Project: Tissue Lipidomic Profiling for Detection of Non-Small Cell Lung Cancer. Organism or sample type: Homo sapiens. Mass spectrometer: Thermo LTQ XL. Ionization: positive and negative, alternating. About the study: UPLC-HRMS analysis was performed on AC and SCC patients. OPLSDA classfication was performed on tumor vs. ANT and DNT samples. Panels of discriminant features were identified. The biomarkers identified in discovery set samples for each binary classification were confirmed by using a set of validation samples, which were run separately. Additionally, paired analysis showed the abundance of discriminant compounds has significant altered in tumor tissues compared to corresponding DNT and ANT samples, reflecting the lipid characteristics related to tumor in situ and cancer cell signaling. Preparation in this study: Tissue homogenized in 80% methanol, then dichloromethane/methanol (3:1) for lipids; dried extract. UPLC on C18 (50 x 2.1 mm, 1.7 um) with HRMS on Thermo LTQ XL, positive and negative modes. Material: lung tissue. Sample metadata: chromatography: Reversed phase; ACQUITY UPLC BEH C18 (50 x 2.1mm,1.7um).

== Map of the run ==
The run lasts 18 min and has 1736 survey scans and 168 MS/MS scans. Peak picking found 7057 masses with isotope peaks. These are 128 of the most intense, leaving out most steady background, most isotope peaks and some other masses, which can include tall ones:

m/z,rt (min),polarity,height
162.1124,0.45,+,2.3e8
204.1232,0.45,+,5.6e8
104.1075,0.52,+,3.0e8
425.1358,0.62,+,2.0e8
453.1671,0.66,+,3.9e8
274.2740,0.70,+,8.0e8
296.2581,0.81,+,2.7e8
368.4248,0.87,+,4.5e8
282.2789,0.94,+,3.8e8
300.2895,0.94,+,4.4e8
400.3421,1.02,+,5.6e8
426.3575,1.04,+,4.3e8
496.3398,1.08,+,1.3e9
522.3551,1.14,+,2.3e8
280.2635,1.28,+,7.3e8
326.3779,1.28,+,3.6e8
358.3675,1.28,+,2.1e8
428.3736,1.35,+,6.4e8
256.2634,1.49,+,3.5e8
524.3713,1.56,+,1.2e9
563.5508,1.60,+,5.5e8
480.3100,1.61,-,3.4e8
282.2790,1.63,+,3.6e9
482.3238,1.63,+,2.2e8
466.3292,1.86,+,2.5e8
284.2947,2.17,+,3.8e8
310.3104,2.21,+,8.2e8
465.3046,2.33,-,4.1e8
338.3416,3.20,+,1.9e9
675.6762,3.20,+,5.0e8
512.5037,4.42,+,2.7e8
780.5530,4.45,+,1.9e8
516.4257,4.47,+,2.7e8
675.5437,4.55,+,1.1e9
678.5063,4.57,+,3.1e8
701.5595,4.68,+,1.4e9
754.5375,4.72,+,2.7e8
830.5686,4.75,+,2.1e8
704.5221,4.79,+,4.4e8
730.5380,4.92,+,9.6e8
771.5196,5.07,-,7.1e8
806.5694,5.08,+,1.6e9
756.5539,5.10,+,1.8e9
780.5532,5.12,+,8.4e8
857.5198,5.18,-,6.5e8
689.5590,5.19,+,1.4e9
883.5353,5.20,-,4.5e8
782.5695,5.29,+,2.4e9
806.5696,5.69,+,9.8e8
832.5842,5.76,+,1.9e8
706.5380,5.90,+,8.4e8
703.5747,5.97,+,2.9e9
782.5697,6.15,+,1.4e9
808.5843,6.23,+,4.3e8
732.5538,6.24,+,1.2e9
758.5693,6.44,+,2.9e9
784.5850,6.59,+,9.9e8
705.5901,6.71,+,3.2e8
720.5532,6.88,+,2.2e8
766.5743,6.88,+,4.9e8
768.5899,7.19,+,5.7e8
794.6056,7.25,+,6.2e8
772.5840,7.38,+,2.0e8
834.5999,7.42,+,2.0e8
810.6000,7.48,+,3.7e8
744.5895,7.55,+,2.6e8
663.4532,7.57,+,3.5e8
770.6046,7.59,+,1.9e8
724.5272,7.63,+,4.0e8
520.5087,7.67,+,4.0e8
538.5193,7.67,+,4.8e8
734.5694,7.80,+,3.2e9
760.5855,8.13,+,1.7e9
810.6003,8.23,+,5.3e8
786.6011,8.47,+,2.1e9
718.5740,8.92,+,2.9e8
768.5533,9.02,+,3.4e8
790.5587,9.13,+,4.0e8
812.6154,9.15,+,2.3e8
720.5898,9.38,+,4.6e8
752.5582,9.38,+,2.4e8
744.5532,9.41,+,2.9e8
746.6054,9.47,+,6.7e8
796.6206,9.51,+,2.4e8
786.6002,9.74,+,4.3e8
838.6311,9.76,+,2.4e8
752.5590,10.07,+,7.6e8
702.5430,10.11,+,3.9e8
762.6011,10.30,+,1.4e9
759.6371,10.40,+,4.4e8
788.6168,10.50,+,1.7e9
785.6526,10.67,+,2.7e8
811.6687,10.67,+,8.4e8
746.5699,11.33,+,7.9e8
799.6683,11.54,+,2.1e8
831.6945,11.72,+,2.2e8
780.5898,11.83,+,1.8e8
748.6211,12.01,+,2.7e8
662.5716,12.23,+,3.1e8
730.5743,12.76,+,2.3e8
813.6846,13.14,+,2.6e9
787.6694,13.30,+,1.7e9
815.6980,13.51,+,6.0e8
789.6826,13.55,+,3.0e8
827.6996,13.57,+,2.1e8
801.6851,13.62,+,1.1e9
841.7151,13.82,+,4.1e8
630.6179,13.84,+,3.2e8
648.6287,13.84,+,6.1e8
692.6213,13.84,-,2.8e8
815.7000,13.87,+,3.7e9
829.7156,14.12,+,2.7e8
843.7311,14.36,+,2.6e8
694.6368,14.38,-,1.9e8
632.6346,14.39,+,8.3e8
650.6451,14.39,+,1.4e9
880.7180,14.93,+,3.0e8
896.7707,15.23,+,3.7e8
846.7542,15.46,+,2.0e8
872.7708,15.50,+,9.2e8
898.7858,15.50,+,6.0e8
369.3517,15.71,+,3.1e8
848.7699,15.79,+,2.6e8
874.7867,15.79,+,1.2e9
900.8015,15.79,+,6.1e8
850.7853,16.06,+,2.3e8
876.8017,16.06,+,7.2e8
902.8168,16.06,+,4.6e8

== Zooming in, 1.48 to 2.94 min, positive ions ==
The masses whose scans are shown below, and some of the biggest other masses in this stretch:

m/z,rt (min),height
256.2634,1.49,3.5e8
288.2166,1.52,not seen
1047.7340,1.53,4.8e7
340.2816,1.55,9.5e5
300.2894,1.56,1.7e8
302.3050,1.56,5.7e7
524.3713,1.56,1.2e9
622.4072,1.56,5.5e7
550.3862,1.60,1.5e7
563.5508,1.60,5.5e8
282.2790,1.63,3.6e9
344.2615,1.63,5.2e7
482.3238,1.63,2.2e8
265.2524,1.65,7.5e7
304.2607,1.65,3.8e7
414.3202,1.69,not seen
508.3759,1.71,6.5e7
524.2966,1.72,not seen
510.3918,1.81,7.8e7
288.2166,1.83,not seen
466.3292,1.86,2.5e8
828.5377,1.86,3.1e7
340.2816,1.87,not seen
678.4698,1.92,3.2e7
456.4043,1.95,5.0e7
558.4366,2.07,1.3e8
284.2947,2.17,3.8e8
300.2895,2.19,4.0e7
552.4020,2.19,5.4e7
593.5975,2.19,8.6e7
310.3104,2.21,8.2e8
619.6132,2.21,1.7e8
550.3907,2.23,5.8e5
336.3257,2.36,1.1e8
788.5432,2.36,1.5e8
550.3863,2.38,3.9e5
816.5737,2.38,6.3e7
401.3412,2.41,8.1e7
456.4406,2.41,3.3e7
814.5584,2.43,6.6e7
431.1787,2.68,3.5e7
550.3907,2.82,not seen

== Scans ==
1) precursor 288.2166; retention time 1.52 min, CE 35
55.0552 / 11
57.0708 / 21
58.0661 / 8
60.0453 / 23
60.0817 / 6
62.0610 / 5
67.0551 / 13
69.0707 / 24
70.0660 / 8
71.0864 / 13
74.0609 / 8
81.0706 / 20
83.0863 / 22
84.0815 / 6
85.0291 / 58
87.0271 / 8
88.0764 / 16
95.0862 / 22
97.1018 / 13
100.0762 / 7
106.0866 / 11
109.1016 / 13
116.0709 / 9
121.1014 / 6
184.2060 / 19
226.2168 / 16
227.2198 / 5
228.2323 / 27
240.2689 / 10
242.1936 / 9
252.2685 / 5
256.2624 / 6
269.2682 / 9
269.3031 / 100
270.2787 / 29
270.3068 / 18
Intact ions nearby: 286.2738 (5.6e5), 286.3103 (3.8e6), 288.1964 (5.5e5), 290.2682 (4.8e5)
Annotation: Best ion formula, uncertain: C15H30NO4+. The call may need more than this one scan. (p = 0.57).
Annotated peaks: 226.2168 C14H28NO+; 184.2060 C12H26N+; 121.1014 C9H13+; 109.1016 C8H13+; 97.1018 C7H13+; 95.0862 C7H11+; 85.0291 C4H5O2+; 83.0863 C6H11+; 81.0706 C6H9+; 71.0864 C5H11+; 69.0707 C5H9+; 67.0551 C5H7+

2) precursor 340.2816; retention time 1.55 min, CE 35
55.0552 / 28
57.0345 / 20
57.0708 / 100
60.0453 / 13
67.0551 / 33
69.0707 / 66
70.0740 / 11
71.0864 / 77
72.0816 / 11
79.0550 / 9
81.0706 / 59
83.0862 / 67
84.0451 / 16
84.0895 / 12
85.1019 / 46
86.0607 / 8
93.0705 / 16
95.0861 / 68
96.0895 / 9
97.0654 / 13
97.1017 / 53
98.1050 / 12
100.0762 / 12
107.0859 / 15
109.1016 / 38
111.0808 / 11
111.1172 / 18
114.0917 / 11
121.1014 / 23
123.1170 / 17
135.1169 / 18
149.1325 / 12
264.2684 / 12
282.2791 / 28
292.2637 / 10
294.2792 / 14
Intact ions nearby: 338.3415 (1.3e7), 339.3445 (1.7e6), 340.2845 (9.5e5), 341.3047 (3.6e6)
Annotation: Best ion formula, uncertain: C20H38NO3+. (p = 0.80).
Annotated peaks: 294.2792 C19H36NO+; 292.2637 C19H34NO+; 282.2791 C18H36NO+; 264.2684 C18H34N+; 149.1325 C11H17+; 135.1169 C10H15+; 123.1170 C9H15+; 121.1014 C9H13+; 114.0917 C6H12NO+; 111.1172 C8H15+; 111.0808 C7H11O+; 109.1016 C8H13+; 107.0859 C8H11+; 100.0762 C5H10NO+; 97.1017 C7H13+; 97.0654 C6H9O+; 95.0861 C7H11+; 93.0705 C7H9+; 86.0607 C4H8NO+; 85.1019 C6H13+; 84.0451 C4H6NO+; 83.0862 C6H11+; 81.0706 C6H9+; 79.0550 C6H7+; 72.0816 C4H10N+; 71.0864 C5H11+; 69.0707 C5H9+; 67.0551 C5H7+; 60.0453 C2H6NO+

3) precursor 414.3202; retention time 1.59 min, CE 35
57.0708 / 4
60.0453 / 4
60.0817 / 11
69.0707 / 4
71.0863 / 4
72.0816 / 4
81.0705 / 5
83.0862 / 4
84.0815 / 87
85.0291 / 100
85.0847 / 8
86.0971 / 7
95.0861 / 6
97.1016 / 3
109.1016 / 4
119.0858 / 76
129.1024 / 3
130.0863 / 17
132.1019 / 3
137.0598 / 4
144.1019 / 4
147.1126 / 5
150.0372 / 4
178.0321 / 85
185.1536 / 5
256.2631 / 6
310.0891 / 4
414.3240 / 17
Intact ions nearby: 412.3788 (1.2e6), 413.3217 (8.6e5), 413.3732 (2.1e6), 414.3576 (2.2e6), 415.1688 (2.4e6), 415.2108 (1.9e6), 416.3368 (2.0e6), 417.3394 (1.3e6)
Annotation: CAR 16:1;O, C23H43NO5, [M+H]+; acylcarnitine by its class-specific fragments. The places of the oxygens and of any double bond are not determined.
Annotated peaks: 414.3240 C23H44NO5+ (precursor); 256.2631 C16H34NO+; 185.1536 C11H21O2+; 130.0863 C6H12NO2+; 119.0858 C9H11+; 95.0861 C7H11+; 86.0971 C5H12N+; 85.0291 C4H5O2+; 84.0815 C5H10N+; 81.0705 C6H9+; 71.0863 C5H11+; 60.0817 C3H10N+; 57.0708 C4H9+

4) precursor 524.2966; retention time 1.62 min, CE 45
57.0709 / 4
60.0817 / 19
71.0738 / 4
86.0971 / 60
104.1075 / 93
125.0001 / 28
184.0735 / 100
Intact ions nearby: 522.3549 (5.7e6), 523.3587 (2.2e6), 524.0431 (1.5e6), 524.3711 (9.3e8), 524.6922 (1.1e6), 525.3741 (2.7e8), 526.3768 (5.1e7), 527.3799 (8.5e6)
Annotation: A weak lead: PC 16:1;O, C24H46NO9P, [M+H]+. (p = 0.70).
Annotated peaks: 184.0735 C5H15NO4P+; 125.0001 C2H6O4P+; 104.1075 C5H14NO+; 86.0971 C5H12N+

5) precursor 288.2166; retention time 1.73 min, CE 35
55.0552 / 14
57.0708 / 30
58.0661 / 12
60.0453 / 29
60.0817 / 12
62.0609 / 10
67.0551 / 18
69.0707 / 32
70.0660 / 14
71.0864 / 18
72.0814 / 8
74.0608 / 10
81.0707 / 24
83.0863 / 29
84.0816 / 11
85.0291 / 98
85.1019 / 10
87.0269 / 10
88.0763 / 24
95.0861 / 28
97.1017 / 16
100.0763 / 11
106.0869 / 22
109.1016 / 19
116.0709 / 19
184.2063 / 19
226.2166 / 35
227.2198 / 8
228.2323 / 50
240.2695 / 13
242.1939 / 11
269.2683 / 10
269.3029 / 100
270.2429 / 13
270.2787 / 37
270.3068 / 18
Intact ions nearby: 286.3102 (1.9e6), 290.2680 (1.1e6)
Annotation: Best ion formula, uncertain: C15H30NO4+. The call may need more than this one scan. (p = 0.57).
Annotated peaks: 226.2166 C14H28NO+; 184.2063 C12H26N+; 109.1016 C8H13+; 97.1017 C7H13+; 95.0861 C7H11+; 85.1019 C6H13+; 85.0291 C4H5O2+; 83.0863 C6H11+; 81.0707 C6H9+; 71.0864 C5H11+; 69.0707 C5H9+; 67.0551 C5H7+; 57.0708 C4H9+

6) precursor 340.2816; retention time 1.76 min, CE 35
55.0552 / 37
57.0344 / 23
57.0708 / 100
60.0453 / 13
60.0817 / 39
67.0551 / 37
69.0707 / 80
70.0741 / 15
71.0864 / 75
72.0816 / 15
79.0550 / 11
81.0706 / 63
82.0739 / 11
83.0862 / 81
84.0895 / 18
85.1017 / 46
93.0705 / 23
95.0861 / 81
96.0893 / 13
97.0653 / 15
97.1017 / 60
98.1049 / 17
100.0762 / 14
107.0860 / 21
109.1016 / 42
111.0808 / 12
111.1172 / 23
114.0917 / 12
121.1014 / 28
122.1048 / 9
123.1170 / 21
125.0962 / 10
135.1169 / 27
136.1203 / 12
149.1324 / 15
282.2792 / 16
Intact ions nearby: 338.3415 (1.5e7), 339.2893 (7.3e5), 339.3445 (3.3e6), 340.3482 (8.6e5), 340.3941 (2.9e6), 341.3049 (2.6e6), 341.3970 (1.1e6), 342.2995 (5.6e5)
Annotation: Best ion formula, uncertain: C20H38NO3+. (p = 0.80).
Annotated peaks: 282.2792 C18H36NO+; 149.1324 C11H17+; 135.1169 C10H15+; 125.0962 C8H13O+; 123.1170 C9H15+; 121.1014 C9H13+; 114.0917 C6H12NO+; 111.1172 C8H15+; 111.0808 C7H11O+; 109.1016 C8H13+; 107.0860 C8H11+; 100.0762 C5H10NO+; 97.1017 C7H13+; 97.0653 C6H9O+; 95.0861 C7H11+; 93.0705 C7H9+; 85.1017 C6H13+; 83.0862 C6H11+; 81.0706 C6H9+; 79.0550 C6H7+; 72.0816 C4H10N+; 71.0864 C5H11+; 69.0707 C5H9+; 67.0551 C5H7+; 60.0817 C3H10N+; 60.0453 C2H6NO+

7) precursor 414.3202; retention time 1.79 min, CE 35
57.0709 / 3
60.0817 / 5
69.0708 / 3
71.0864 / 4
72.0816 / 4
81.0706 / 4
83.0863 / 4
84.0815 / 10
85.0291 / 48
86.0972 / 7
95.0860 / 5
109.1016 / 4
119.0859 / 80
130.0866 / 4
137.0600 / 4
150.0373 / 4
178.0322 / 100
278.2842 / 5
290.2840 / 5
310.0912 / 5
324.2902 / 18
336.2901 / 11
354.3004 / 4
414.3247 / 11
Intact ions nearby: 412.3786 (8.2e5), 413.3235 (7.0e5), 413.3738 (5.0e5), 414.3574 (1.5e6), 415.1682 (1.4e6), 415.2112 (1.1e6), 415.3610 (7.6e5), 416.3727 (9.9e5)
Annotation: Level 3: CAR 16:1;O | C23H43NO5 | [M+H]+.
Annotated peaks: 414.3247 C23H44NO5+ (precursor); 354.3004 C21H40NO3+; 336.2901 C21H38NO2+; 324.2902 C20H38NO2+; 290.2840 C20H36N+; 278.2842 C19H36N+; 130.0866 C6H12NO2+; 119.0859 C9H11+; 95.0860 C7H11+; 86.0972 C5H12N+; 85.0291 C4H5O2+; 84.0815 C5H10N+; 81.0706 C6H9+; 72.0816 C4H10N+; 60.0817 C3H10N+

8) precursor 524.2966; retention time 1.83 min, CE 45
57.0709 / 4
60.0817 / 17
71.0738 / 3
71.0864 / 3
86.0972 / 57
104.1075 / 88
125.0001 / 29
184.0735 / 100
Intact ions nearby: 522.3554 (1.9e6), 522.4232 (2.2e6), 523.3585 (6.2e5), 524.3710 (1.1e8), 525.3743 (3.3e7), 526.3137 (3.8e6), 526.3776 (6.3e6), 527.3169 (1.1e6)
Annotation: A weak lead: PC 16:1;O, C24H46NO9P, [M+H]+. (p = 0.70).
Annotated peaks: 184.0735 C5H15NO4P+; 125.0001 C2H6O4P+; 104.1075 C5H14NO+; 86.0972 C5H12N+

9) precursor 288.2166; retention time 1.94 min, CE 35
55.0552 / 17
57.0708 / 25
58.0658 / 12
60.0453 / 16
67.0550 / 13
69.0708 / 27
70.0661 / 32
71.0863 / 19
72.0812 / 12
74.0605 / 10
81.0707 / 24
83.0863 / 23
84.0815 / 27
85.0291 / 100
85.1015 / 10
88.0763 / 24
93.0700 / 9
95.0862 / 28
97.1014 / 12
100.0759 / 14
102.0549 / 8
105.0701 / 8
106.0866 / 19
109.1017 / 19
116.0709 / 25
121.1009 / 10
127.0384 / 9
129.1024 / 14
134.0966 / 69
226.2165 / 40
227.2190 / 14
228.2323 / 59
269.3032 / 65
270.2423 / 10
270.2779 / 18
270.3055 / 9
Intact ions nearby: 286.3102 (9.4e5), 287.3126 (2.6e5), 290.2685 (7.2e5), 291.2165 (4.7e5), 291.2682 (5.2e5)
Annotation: By mass alone: 116.0709 C5H10NO2+, 109.1017 C8H13+, 106.0866 C4H12NO2+, 102.0549 C4H8NO2+, 100.0759 C5H10NO+, 97.1014 C7H13+, 88.0763 C4H10NO+, 85.1015 C6H13+, 74.0605 C3H8NO+, 72.0812 C4H10N+, 58.0658 C3H8N+. No formula scored well. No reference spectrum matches.

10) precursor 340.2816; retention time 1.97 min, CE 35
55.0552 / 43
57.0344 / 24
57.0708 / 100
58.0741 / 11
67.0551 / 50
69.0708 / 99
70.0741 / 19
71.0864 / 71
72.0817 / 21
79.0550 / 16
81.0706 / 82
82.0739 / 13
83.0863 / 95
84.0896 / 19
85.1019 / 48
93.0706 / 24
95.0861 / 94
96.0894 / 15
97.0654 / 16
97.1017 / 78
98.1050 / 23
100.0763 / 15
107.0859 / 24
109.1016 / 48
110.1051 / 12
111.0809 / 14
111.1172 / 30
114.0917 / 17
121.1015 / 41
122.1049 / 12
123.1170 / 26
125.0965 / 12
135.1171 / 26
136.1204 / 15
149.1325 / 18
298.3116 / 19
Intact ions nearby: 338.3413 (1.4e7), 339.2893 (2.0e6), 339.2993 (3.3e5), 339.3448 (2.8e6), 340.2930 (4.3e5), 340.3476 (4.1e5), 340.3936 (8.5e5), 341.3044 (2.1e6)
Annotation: By mass alone: 135.1171 C10H15+, 125.0965 C8H13O+, 123.1170 C9H15+, 121.1015 C9H13+, 114.0917 C6H12NO+, 111.1172 C8H15+, 111.0809 C7H11O+, 109.1016 C8H13+, 107.0859 C8H11+, 100.0763 C5H10NO+, 97.1017 C7H13+, 95.0861 C7H11+. No formula scored well. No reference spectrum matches.

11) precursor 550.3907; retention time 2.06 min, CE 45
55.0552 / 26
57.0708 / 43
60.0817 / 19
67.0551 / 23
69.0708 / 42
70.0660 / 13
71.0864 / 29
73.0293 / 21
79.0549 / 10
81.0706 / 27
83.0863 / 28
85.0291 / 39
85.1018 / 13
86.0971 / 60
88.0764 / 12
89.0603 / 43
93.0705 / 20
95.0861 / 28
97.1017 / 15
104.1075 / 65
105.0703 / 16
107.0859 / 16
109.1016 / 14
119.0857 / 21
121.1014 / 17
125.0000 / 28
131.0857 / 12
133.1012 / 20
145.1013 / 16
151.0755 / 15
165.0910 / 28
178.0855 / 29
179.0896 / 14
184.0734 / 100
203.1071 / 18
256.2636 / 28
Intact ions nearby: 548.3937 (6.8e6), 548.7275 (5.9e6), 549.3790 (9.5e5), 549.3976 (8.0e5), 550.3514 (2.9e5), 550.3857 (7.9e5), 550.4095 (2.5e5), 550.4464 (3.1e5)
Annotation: By mass alone: 151.0755 C9H11O2+, 145.1013 C11H13+, 133.1012 C10H13+, 131.0857 C10H11+, 121.1014 C9H13+, 119.0857 C9H11+, 109.1016 C8H13+, 107.0859 C8H11+, 105.0703 C8H9+, 104.1075 C5H14NO+, 97.1017 C7H13+, 95.0861 C7H11+, 93.0705 C7H9+, 89.0603 C4H9O2+, 85.1018 C6H13+. Possible markers: 104.1075 (choline), 89.0603 (polyethylene glycol unit). No formula scored well. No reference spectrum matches. The spectrum may be mixed.

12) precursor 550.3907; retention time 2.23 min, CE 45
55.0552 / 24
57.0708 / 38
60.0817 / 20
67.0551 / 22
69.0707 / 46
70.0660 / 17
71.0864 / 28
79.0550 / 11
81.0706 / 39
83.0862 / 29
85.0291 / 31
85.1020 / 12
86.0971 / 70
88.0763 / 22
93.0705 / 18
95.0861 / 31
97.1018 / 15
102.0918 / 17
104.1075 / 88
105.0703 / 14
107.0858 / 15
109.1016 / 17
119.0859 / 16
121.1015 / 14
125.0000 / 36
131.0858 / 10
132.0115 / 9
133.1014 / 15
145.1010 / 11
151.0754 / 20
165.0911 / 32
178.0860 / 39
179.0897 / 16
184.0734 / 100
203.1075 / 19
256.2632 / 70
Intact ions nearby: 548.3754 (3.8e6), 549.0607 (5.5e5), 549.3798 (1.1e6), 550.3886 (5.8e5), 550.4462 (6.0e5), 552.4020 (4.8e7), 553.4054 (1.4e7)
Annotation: By mass alone: 145.1010 C11H13+, 133.1014 C10H13+, 131.0858 C10H11+, 121.1015 C9H13+, 119.0859 C9H11+, 109.1016 C8H13+, 107.0858 C8H11+, 105.0703 C8H9+, 104.1075 C5H14NO+, 102.0918 C5H12NO+, 97.1018 C7H13+, 95.0861 C7H11+, 93.0705 C7H9+. Possible markers: 104.1075 (choline). No formula scored well. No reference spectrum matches. The spectrum may be mixed.

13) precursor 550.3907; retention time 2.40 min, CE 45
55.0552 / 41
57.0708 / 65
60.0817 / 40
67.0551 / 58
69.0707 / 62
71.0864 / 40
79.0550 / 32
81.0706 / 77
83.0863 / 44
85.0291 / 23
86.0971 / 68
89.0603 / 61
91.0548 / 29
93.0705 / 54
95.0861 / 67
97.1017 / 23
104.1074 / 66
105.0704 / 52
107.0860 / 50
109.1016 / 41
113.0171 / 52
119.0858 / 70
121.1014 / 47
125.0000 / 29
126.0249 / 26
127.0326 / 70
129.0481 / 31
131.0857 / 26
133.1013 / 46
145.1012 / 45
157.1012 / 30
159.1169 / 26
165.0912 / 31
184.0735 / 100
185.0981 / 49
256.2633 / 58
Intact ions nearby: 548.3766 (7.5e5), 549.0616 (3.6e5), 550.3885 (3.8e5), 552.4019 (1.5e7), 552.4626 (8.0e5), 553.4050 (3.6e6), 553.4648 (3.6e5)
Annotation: By mass alone: 165.0912 C10H13O2+, 159.1169 C12H15+, 157.1012 C12H13+, 145.1012 C11H13+, 133.1013 C10H13+, 131.0857 C10H11+, 121.1014 C9H13+, 119.0858 C9H11+, 109.1016 C8H13+, 107.0860 C8H11+, 105.0704 C8H9+, 104.1074 C5H14NO+, 97.1017 C7H13+, 95.0861 C7H11+, 93.0705 C7H9+, 91.0548 C7H7+, 89.0603 C4H9O2+. Possible markers: 104.1074 (choline), 91.0548 (benzyl or tropylium), 89.0603 (polyethylene glycol unit). No formula scored well. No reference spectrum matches.

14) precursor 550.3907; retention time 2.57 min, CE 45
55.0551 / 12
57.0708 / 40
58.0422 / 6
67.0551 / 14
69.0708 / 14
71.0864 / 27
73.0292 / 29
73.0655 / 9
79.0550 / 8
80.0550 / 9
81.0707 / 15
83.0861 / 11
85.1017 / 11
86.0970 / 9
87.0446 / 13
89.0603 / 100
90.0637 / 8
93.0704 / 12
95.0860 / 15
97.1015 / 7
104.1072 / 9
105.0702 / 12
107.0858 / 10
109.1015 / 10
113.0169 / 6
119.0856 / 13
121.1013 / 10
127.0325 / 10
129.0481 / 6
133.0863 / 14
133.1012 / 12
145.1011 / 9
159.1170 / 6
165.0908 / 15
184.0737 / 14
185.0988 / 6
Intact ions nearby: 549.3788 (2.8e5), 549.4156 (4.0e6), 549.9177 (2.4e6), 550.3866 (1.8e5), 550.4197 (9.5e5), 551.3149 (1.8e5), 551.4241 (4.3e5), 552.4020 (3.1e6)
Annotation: By mass alone: 159.1170 C12H15+, 145.1011 C11H13+, 133.1012 C10H13+, 133.0863 C6H13O3+, 121.1013 C9H13+, 119.0856 C9H11+, 109.1015 C8H13+, 107.0858 C8H11+, 105.0702 C8H9+, 104.1072 C5H14NO+, 97.1015 C7H13+, 95.0860 C7H11+, 93.0704 C7H9+, 89.0603 C4H9O2+, 87.0446 C4H7O2+, 86.0970 C5H12N+, 85.1017 C6H13+, 83.0861 C6H11+, 73.0655 C4H9O+. Possible markers: 89.0603 (polyethylene glycol unit). No formula scored well. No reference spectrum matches. The spectrum may be mixed.

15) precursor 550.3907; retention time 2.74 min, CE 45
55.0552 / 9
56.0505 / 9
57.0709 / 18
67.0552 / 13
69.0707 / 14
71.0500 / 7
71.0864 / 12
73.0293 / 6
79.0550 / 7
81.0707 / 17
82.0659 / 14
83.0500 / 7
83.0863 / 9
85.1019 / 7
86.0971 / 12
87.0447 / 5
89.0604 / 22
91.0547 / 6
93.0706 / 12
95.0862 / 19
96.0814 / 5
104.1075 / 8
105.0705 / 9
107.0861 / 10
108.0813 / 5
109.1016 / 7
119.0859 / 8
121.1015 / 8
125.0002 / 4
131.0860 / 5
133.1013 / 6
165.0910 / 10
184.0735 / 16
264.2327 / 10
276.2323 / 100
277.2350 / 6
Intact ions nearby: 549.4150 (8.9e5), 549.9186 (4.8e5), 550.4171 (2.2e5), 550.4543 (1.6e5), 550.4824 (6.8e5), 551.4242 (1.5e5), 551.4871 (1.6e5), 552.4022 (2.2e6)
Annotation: By mass alone: 133.1013 C10H13+, 131.0860 C10H11+, 121.1015 C9H13+, 119.0859 C9H11+, 109.1016 C8H13+, 107.0861 C8H11+, 105.0705 C8H9+, 104.1075 C5H14NO+, 91.0547 C7H7+, 87.0447 C4H7O2+. No formula scored well. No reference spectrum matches.

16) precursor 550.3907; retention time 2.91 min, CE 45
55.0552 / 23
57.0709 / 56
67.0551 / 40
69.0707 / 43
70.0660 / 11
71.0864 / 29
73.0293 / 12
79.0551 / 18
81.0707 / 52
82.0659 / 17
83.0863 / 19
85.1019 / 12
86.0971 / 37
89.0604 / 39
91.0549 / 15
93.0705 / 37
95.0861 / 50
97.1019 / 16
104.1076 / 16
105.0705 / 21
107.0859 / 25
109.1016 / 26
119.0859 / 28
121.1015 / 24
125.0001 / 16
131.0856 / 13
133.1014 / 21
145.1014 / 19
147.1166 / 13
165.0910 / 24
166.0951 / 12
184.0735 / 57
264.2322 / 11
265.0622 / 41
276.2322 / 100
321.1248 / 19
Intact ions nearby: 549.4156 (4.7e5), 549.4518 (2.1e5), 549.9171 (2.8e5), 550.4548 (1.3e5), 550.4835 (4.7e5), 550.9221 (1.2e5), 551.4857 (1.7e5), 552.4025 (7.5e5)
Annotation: By mass alone: 147.1166 C11H15+, 145.1014 C11H13+, 133.1014 C10H13+, 131.0856 C10H11+, 121.1015 C9H13+, 119.0859 C9H11+, 109.1016 C8H13+, 107.0859 C8H11+, 105.0705 C8H9+, 104.1076 C5H14NO+, 95.0861 C7H11+, 93.0705 C7H9+. Possible markers: 104.1076 (choline). No formula scored well. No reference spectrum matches.

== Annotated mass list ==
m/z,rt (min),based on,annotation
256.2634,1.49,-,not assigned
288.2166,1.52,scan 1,"tentatively C15H30NO4+ (not in the survey scan, so doubtful)"
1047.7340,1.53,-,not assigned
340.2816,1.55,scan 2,tentatively C20H38NO3+
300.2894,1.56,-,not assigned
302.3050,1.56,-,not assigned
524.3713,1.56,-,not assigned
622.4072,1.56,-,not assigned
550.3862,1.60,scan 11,not assigned
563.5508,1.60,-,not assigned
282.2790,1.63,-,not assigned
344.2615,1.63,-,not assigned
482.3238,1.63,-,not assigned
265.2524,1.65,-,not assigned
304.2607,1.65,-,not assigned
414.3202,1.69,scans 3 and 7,"CAR 16:1;O, C23H43NO5 [M+H]+ (not in the survey scan, so doubtful)"
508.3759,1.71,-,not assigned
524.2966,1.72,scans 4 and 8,"tentatively PC 16:1;O, C24H46NO9P [M+H]+ (not in the survey scan, so doubtful)"
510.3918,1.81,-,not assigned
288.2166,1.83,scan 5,"tentatively C15H30NO4+ (not in the survey scan, so doubtful)"
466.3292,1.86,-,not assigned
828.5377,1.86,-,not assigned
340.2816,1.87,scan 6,"tentatively C20H38NO3+ (not in the survey scan, so doubtful)"
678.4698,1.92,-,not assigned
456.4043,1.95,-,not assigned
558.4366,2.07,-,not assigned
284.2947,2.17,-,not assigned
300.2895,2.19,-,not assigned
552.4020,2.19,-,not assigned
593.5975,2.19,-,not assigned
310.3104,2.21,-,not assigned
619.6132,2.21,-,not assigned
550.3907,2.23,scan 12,not assigned
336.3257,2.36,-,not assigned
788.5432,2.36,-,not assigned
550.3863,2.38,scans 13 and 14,not assigned
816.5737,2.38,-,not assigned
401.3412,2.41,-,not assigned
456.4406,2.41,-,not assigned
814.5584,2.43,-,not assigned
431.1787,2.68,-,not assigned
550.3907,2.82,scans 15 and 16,not assigned